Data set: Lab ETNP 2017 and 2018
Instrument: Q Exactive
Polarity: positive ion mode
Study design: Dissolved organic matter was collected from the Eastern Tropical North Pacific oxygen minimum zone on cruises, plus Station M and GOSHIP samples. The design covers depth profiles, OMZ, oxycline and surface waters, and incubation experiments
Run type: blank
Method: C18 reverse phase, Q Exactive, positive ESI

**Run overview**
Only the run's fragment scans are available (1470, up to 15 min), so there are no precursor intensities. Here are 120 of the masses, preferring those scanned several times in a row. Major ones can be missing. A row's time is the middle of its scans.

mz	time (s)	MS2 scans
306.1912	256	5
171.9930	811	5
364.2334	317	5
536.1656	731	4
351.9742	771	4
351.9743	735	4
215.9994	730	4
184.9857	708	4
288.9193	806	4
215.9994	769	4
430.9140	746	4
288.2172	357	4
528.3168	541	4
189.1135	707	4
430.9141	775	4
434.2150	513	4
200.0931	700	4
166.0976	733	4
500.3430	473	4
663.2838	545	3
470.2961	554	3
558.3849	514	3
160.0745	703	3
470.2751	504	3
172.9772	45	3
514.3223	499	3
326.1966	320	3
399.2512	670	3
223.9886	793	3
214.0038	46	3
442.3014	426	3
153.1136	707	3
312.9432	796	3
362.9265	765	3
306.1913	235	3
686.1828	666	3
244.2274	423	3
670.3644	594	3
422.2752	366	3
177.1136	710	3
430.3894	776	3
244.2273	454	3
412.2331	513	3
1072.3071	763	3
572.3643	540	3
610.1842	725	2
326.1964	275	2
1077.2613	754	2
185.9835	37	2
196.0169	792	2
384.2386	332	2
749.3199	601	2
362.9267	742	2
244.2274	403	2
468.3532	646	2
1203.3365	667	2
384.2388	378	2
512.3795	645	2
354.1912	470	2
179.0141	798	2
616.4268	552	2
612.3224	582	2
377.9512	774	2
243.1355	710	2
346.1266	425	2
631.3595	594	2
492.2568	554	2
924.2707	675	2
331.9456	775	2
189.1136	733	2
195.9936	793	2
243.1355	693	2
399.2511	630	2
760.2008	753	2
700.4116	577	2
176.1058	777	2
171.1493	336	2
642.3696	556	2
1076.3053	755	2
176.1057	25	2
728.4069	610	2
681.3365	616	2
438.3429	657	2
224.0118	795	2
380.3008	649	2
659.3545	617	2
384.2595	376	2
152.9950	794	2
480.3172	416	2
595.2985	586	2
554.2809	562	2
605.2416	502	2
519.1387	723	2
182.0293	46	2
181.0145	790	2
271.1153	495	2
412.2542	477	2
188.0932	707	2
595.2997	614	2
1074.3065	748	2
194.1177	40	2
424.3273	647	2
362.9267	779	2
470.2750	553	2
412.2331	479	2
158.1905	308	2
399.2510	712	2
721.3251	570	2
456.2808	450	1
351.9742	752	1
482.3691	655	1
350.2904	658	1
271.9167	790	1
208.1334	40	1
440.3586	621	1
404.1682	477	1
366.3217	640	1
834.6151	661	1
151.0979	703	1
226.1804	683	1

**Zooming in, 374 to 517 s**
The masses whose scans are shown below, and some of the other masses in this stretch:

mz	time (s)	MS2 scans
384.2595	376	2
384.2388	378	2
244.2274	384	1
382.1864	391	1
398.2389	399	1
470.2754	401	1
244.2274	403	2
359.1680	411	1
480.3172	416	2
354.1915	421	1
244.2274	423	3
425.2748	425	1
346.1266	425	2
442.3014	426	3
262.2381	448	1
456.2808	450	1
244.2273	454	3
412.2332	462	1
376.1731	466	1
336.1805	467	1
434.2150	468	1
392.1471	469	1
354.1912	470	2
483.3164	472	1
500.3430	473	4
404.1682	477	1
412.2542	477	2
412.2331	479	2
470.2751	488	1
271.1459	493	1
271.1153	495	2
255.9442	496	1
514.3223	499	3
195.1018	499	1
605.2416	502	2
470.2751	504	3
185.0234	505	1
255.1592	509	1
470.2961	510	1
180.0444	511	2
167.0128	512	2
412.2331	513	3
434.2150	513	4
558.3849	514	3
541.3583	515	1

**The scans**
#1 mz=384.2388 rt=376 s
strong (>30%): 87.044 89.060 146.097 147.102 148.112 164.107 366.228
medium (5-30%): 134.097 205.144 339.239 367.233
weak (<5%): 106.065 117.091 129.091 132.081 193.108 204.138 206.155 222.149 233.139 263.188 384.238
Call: Composition C20H34NO6+; not identified further. (p = 0.99).
Assigned peaks: 87.044 C4H7O2+; 89.060 C4H9O2+; 134.097 C9H12N+; 146.097 C10H12N+; 147.102 C7H15O3+; 148.112 C10H14N+; 164.107 C10H14NO+; 204.138 C13H18NO+; 205.144 C10H21O4+; 222.149 C13H20NO2+; 233.139 C11H21O5+; 366.228 C20H32NO5+; 384.238 C20H34NO6+ precursor

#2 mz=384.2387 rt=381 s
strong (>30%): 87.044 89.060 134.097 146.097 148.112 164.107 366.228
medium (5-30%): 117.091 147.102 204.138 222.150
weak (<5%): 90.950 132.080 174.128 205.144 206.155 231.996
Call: Composition C20H34NO6+; not identified further. (p = 0.99).
Assigned peaks: 87.044 C4H7O2+; 89.060 C4H9O2+; 117.091 C6H13O2+; 134.097 C9H12N+; 146.097 C10H12N+; 148.112 C10H14N+; 164.107 C10H14NO+; 204.138 C13H18NO+; 205.144 C10H21O4+; 222.150 C13H20NO2+; 366.228 C20H32NO5+

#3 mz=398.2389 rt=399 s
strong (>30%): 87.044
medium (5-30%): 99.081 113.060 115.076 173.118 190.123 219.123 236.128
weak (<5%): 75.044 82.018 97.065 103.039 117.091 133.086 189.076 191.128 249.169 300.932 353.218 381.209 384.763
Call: C17H36NO9+; most likely C17H32O9 as [M+NH4]+. No structure assigned. (p = 0.75).
Assigned peaks: 87.044 C4H7O2+; 99.081 C6H11O+; 103.039 C4H7O3+; 113.060 C6H9O2+; 115.076 C6H11O2+; 173.118 C9H17O3+; 190.123 C12H16NO+; 219.123 C10H19O5+

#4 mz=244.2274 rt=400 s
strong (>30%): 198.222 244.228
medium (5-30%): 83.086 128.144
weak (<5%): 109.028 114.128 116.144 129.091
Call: C14H30NO2+; most likely C14H29NO2 as [M+H]+. No structure assigned. (p = 0.96).
Assigned peaks: 83.086 C6H11+; 114.128 C7H16N+; 116.144 C7H18N+; 128.144 C8H18N+; 198.222 C13H28N+; 244.228 C14H30NO2+ precursor

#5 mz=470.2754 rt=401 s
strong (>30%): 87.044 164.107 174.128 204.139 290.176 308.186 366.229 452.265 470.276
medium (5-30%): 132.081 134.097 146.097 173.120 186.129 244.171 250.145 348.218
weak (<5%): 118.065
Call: Composition C24H40NO8+; not identified further. (p = 0.96).
Assigned peaks: 87.044 C4H7O2+; 118.065 C8H8N+; 132.081 C9H10N+; 134.097 C9H12N+; 146.097 C10H12N+; 164.107 C10H14NO+; 174.128 C12H16N+; 186.129 C13H16N+; 204.139 C13H18NO+; 250.145 C14H20NO3+; 290.176 C17H24NO3+; 308.186 C17H26NO4+; 348.218 C20H30NO4+; 366.229 C20H32NO5+; 452.265 C24H38NO7+; 470.276 C24H40NO8+ precursor

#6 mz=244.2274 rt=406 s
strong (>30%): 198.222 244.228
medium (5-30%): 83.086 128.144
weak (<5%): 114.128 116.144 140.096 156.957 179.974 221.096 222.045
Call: C14H30NO2+; most likely C14H29NO2 as [M+H]+. No structure assigned. (p = 0.96).
Assigned peaks: 83.086 C6H11+; 116.144 C7H18N+; 128.144 C8H18N+; 198.222 C13H28N+; 244.228 C14H30NO2+ precursor

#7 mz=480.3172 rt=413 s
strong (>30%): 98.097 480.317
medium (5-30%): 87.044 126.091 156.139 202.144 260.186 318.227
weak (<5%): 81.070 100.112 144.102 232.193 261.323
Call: Precursor ion composition C23H46NO9+; no structure assigned.
Assigned peaks: 87.044 C4H7O2+; 156.139 C9H18NO+; 202.144 C10H20NO3+; 260.186 C13H26NO4+; 318.227 C16H32NO5+; 480.317 C23H46NO9+ precursor

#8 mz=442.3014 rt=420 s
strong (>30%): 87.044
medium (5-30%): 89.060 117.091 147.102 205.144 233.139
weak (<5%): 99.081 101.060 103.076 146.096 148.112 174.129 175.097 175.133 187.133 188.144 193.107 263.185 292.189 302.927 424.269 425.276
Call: C20H44NO9+; most likely C20H40O9 as [M+NH4]+. No structure assigned. (p = 0.97).
Assigned peaks: 87.044 C4H7O2+; 89.060 C4H9O2+; 117.091 C6H13O2+; 147.102 C7H15O3+; 205.144 C10H21O4+; 233.139 C11H21O5+

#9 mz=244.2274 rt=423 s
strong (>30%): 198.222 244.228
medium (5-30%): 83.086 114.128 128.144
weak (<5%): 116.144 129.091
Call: C14H30NO2+; most likely C14H29NO2 as [M+H]+. No structure assigned. (p = 0.97). Class: Carboxylic acids and derivatives.
Assigned peaks: 83.086 C6H11+; 114.128 C7H16N+; 128.144 C8H18N+; 198.222 C13H28N+; 244.228 C14H30NO2+ precursor

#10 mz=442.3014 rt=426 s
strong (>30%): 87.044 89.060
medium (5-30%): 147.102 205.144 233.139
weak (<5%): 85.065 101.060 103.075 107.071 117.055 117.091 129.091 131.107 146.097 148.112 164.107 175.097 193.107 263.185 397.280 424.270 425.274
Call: C20H44NO9+; most likely C20H40O9 as [M+NH4]+. No structure assigned. (p = 0.97).
Assigned peaks: 87.044 C4H7O2+; 89.060 C4H9O2+; 129.091 C7H13O2+; 147.102 C7H15O3+; 205.144 C10H21O4+; 233.139 C11H21O5+

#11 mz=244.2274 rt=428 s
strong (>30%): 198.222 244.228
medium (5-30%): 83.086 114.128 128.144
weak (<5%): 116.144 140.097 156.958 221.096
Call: C14H30NO2+; most likely C14H29NO2 as [M+H]+. No structure assigned. (p = 0.97). Class: Carboxylic acids and derivatives.
Assigned peaks: 83.086 C6H11+; 114.128 C7H16N+; 128.144 C8H18N+; 198.222 C13H28N+; 244.228 C14H30NO2+ precursor

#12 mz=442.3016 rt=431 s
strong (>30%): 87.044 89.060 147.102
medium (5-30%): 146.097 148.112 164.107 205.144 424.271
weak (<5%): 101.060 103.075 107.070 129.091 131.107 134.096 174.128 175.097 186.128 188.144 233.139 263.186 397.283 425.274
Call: Composition C20H44NO9+; not identified further. (p = 0.98).
Assigned peaks: 87.044 C4H7O2+; 89.060 C4H9O2+; 129.091 C7H13O2+; 147.102 C7H15O3+; 164.107 C10H14NO+; 205.144 C10H21O4+; 233.139 C11H21O5+

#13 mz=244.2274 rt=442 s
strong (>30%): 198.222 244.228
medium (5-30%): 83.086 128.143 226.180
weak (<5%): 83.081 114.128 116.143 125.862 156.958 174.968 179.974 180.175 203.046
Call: C14H30NO2+; most likely C14H29NO2 as [M+H]+. No structure assigned. (p = 0.94).
Assigned peaks: 83.086 C6H11+; 114.128 C7H16N+; 128.143 C8H18N+; 180.175 C12H22N+; 198.222 C13H28N+; 244.228 C14H30NO2+ precursor

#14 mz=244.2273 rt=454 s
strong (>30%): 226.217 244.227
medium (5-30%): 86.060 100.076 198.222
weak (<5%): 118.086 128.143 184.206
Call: C14H30NO2+; most likely C14H29NO2 as [M+H]+. No structure assigned. (p = 0.94).
Assigned peaks: 86.060 C4H8NO+; 100.076 C5H10NO+; 198.222 C13H28N+; 226.217 C14H28NO+; 244.227 C14H30NO2+ precursor

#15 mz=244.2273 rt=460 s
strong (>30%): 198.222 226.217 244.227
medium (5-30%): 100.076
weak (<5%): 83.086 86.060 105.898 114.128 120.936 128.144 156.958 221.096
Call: C14H30NO2+; most likely C14H29NO2 as [M+H]+. No structure assigned. (p = 0.98).
Assigned peaks: 83.086 C6H11+; 100.076 C5H10NO+; 128.144 C8H18N+; 198.222 C13H28N+; 226.217 C14H28NO+; 244.227 C14H30NO2+ precursor

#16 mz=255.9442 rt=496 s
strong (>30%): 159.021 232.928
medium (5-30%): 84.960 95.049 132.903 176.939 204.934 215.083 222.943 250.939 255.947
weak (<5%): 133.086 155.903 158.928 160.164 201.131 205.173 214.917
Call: Likely inorganic or metal-containing ion. (p = 0.80)

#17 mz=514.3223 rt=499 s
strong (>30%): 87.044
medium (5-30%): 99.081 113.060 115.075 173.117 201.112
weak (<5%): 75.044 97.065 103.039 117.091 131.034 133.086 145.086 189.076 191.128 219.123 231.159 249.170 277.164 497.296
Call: C23H48NO11+; most likely C23H44O11 as [M+NH4]+. No structure assigned. (p = 0.90).
Assigned peaks: 87.044 C4H7O2+; 99.081 C6H11O+; 103.039 C4H7O3+; 113.060 C6H9O2+; 115.075 C6H11O2+; 117.091 C6H13O2+; 173.117 C9H17O3+; 201.112 C10H17O4+

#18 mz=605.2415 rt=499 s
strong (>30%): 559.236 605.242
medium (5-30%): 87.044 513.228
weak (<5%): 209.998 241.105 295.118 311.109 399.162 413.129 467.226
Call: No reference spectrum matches. Formula: undetermined. Losses from the precursor: CH2O2 to 559.236.

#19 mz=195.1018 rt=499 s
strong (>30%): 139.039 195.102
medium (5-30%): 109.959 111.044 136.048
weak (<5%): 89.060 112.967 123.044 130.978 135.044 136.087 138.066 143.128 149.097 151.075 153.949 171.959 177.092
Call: C11H15O3+; most likely C11H14O3 as [M+H]+. No structure assigned. (p = 0.89).
Assigned peaks: 111.044 C6H7O2+; 135.044 C8H7O2+; 139.039 C7H7O3+; 149.097 C10H13O+; 151.075 C9H11O2+; 177.092 C11H13O2+; 195.102 C11H15O3+ precursor

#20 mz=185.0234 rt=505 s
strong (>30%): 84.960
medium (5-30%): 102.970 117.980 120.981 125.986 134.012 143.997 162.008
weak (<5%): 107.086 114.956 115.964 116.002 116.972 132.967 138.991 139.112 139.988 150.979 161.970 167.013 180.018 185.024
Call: Reads as calcium adduct ion (CaC5H9N2O3+). (p = 0.93)

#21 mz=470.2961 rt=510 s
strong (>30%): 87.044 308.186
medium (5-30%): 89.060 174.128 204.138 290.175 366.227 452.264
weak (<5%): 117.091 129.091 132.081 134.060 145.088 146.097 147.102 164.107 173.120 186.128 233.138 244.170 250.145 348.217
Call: Best ion formula, uncertain: C21H44NO10+. (p = 0.77).
Assigned peaks: 87.044 C4H7O2+; 89.060 C4H9O2+; 174.128 C12H16N+; 186.128 C13H16N+; 204.138 C13H18NO+; 366.227 C20H32NO5+

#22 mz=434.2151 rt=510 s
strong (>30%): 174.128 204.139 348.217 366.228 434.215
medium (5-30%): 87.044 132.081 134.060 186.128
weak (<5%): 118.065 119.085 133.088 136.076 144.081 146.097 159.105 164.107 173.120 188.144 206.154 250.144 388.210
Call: C21H33NNaO7+; most likely C21H33NO7 as [M+Na]+. No structure assigned. Another ion of the same compound would help confirm this. (p = 0.88).
Assigned peaks: 87.044 C4H7O2+; 132.081 C9H10N+; 134.060 C8H8NO+; 174.128 C12H16N+; 186.128 C13H16N+; 204.139 C13H18NO+; 348.217 C20H30NO4+; 366.228 C20H32NO5+; 434.215 C21H33NNaO7+ precursor

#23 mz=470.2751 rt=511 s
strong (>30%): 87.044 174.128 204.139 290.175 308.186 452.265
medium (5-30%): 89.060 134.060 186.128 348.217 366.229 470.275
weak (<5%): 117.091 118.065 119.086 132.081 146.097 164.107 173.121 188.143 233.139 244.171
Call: Composition C24H40NO8+; not identified further. (p = 0.96).
Assigned peaks: 87.044 C4H7O2+; 89.060 C4H9O2+; 132.081 C9H10N+; 134.060 C8H8NO+; 146.097 C10H12N+; 164.107 C10H14NO+; 174.128 C12H16N+; 186.128 C13H16N+; 204.139 C13H18NO+; 290.175 C17H24NO3+; 308.186 C17H26NO4+; 348.217 C20H30NO4+; 366.229 C20H32NO5+; 452.265 C24H38NO7+; 470.275 C24H40NO8+ precursor

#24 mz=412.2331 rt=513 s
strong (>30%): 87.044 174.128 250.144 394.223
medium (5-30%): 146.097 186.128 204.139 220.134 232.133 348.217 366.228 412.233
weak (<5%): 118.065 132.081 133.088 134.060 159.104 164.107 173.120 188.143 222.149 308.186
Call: Elutes with scan 22, and the two masses fit one molecule, C21H33NO7, as [M+Na]+ there and [M+H]+ here. So this ion is probably C21H34NO7+.
Assigned peaks: 87.044 C4H7O2+; 132.081 C9H10N+; 146.097 C10H12N+; 164.107 C10H14NO+; 174.128 C12H16N+; 186.128 C13H16N+; 204.139 C13H18NO+; 220.134 C13H18NO2+; 232.133 C14H18NO2+; 250.144 C14H20NO3+; 308.186 C17H26NO4+; 348.217 C20H30NO4+; 366.228 C20H32NO5+; 394.223 C21H32NO6+; 412.233 C21H34NO7+ precursor

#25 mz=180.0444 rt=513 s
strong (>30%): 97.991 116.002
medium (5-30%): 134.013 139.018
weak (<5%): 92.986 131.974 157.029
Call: Reads as calcium adduct ion (CaC6H10N3O+). (p = 0.90)

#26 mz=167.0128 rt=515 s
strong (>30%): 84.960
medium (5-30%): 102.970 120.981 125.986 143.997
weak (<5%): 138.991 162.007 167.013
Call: Likely inorganic or metal-containing ion. (p = 0.80)

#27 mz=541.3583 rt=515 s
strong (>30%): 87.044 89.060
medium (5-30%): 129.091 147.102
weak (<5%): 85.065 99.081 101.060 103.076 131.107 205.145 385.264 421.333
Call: Best ion formula, uncertain: C26H53O11+. (p = 0.86).
Assigned peaks: 87.044 C4H7O2+; 89.060 C4H9O2+; 101.060 C5H9O2+; 129.091 C7H13O2+; 147.102 C7H15O3+

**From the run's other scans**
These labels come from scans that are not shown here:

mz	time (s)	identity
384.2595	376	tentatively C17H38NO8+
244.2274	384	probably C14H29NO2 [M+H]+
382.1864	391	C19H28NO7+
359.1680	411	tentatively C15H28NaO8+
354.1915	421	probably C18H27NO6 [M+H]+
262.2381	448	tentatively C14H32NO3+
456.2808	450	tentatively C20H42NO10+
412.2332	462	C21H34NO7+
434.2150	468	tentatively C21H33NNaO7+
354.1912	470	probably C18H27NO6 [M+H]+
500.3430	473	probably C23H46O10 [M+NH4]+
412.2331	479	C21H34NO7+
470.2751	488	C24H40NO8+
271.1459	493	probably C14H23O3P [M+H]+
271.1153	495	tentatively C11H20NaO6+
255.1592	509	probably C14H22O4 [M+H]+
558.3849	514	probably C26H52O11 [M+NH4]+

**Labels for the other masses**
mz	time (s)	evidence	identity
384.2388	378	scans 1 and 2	C20H34NO6+
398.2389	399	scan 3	probably C17H32O9 [M+NH4]+
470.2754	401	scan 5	C24H40NO8+
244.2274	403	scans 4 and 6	probably C14H29NO2 [M+H]+
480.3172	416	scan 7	C23H46NO9+
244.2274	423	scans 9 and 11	probably C14H29NO2 [M+H]+
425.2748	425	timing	probably [M+H]+ of the molecule that gives 442.3014 (C20H40O9)
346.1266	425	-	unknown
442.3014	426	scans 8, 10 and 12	probably C20H40O9 [M+NH4]+
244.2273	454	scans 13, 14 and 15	probably C14H29NO2 [M+H]+
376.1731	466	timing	probably [M+Na]+ of the molecule that gives 354.1912 (C18H27NO6)
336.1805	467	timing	probably [M+H-H2O]+ of the molecule that gives 354.1912 (C18H27NO6)
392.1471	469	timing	probably [M+K]+ of the molecule that gives 354.1912 (C18H27NO6)
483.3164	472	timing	probably [M+H]+ of the molecule that gives 500.3430 (C23H46O10)
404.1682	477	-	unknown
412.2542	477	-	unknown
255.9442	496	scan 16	probably an inorganic or metal-containing ion
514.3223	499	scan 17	probably C23H44O11 [M+NH4]+
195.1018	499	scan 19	probably C11H14O3 [M+H]+
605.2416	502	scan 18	unknown
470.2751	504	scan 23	C24H40NO8+
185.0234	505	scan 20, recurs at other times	probably a calcium adduct ion (perhaps background, or a peak's tail)
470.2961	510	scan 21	tentatively C21H44NO10+
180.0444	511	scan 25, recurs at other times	probably a calcium adduct ion (perhaps background, or a peak's tail)
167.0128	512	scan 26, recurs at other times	probably an inorganic or metal-containing ion (perhaps background, or a peak's tail)
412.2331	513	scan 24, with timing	probably [M+H]+ of the molecule that gives 434.2150 (C21H33NO7)
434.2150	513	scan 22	probably C21H33NO7 [M+Na]+
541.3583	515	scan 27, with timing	probably [M+H]+ of the molecule that gives 558.3849 (C26H52O11)

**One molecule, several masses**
- At 426 s, 2 masses probably come from one molecule, C20H40O9: 442.3014 [M+NH4]+ and 425.2748 [M+H]+.
- At 470 s, 4 masses probably come from one molecule, C18H27NO6: 354.1912 [M+H]+, 376.1731 [M+Na]+, 392.1471 [M+K]+ and 336.1805 [M+H-H2O]+.
- At 473 s, 2 masses probably come from one molecule, C23H46O10: 500.3430 [M+NH4]+ and 483.3164 [M+H]+.
- At 513 s, 2 masses probably come from one molecule, C21H33NO7: 434.2150 [M+Na]+ and 412.2331 [M+H]+.
- At 514 s, 2 masses probably come from one molecule, C26H52O11: 558.3849 [M+NH4]+ and 541.3583 [M+H]+.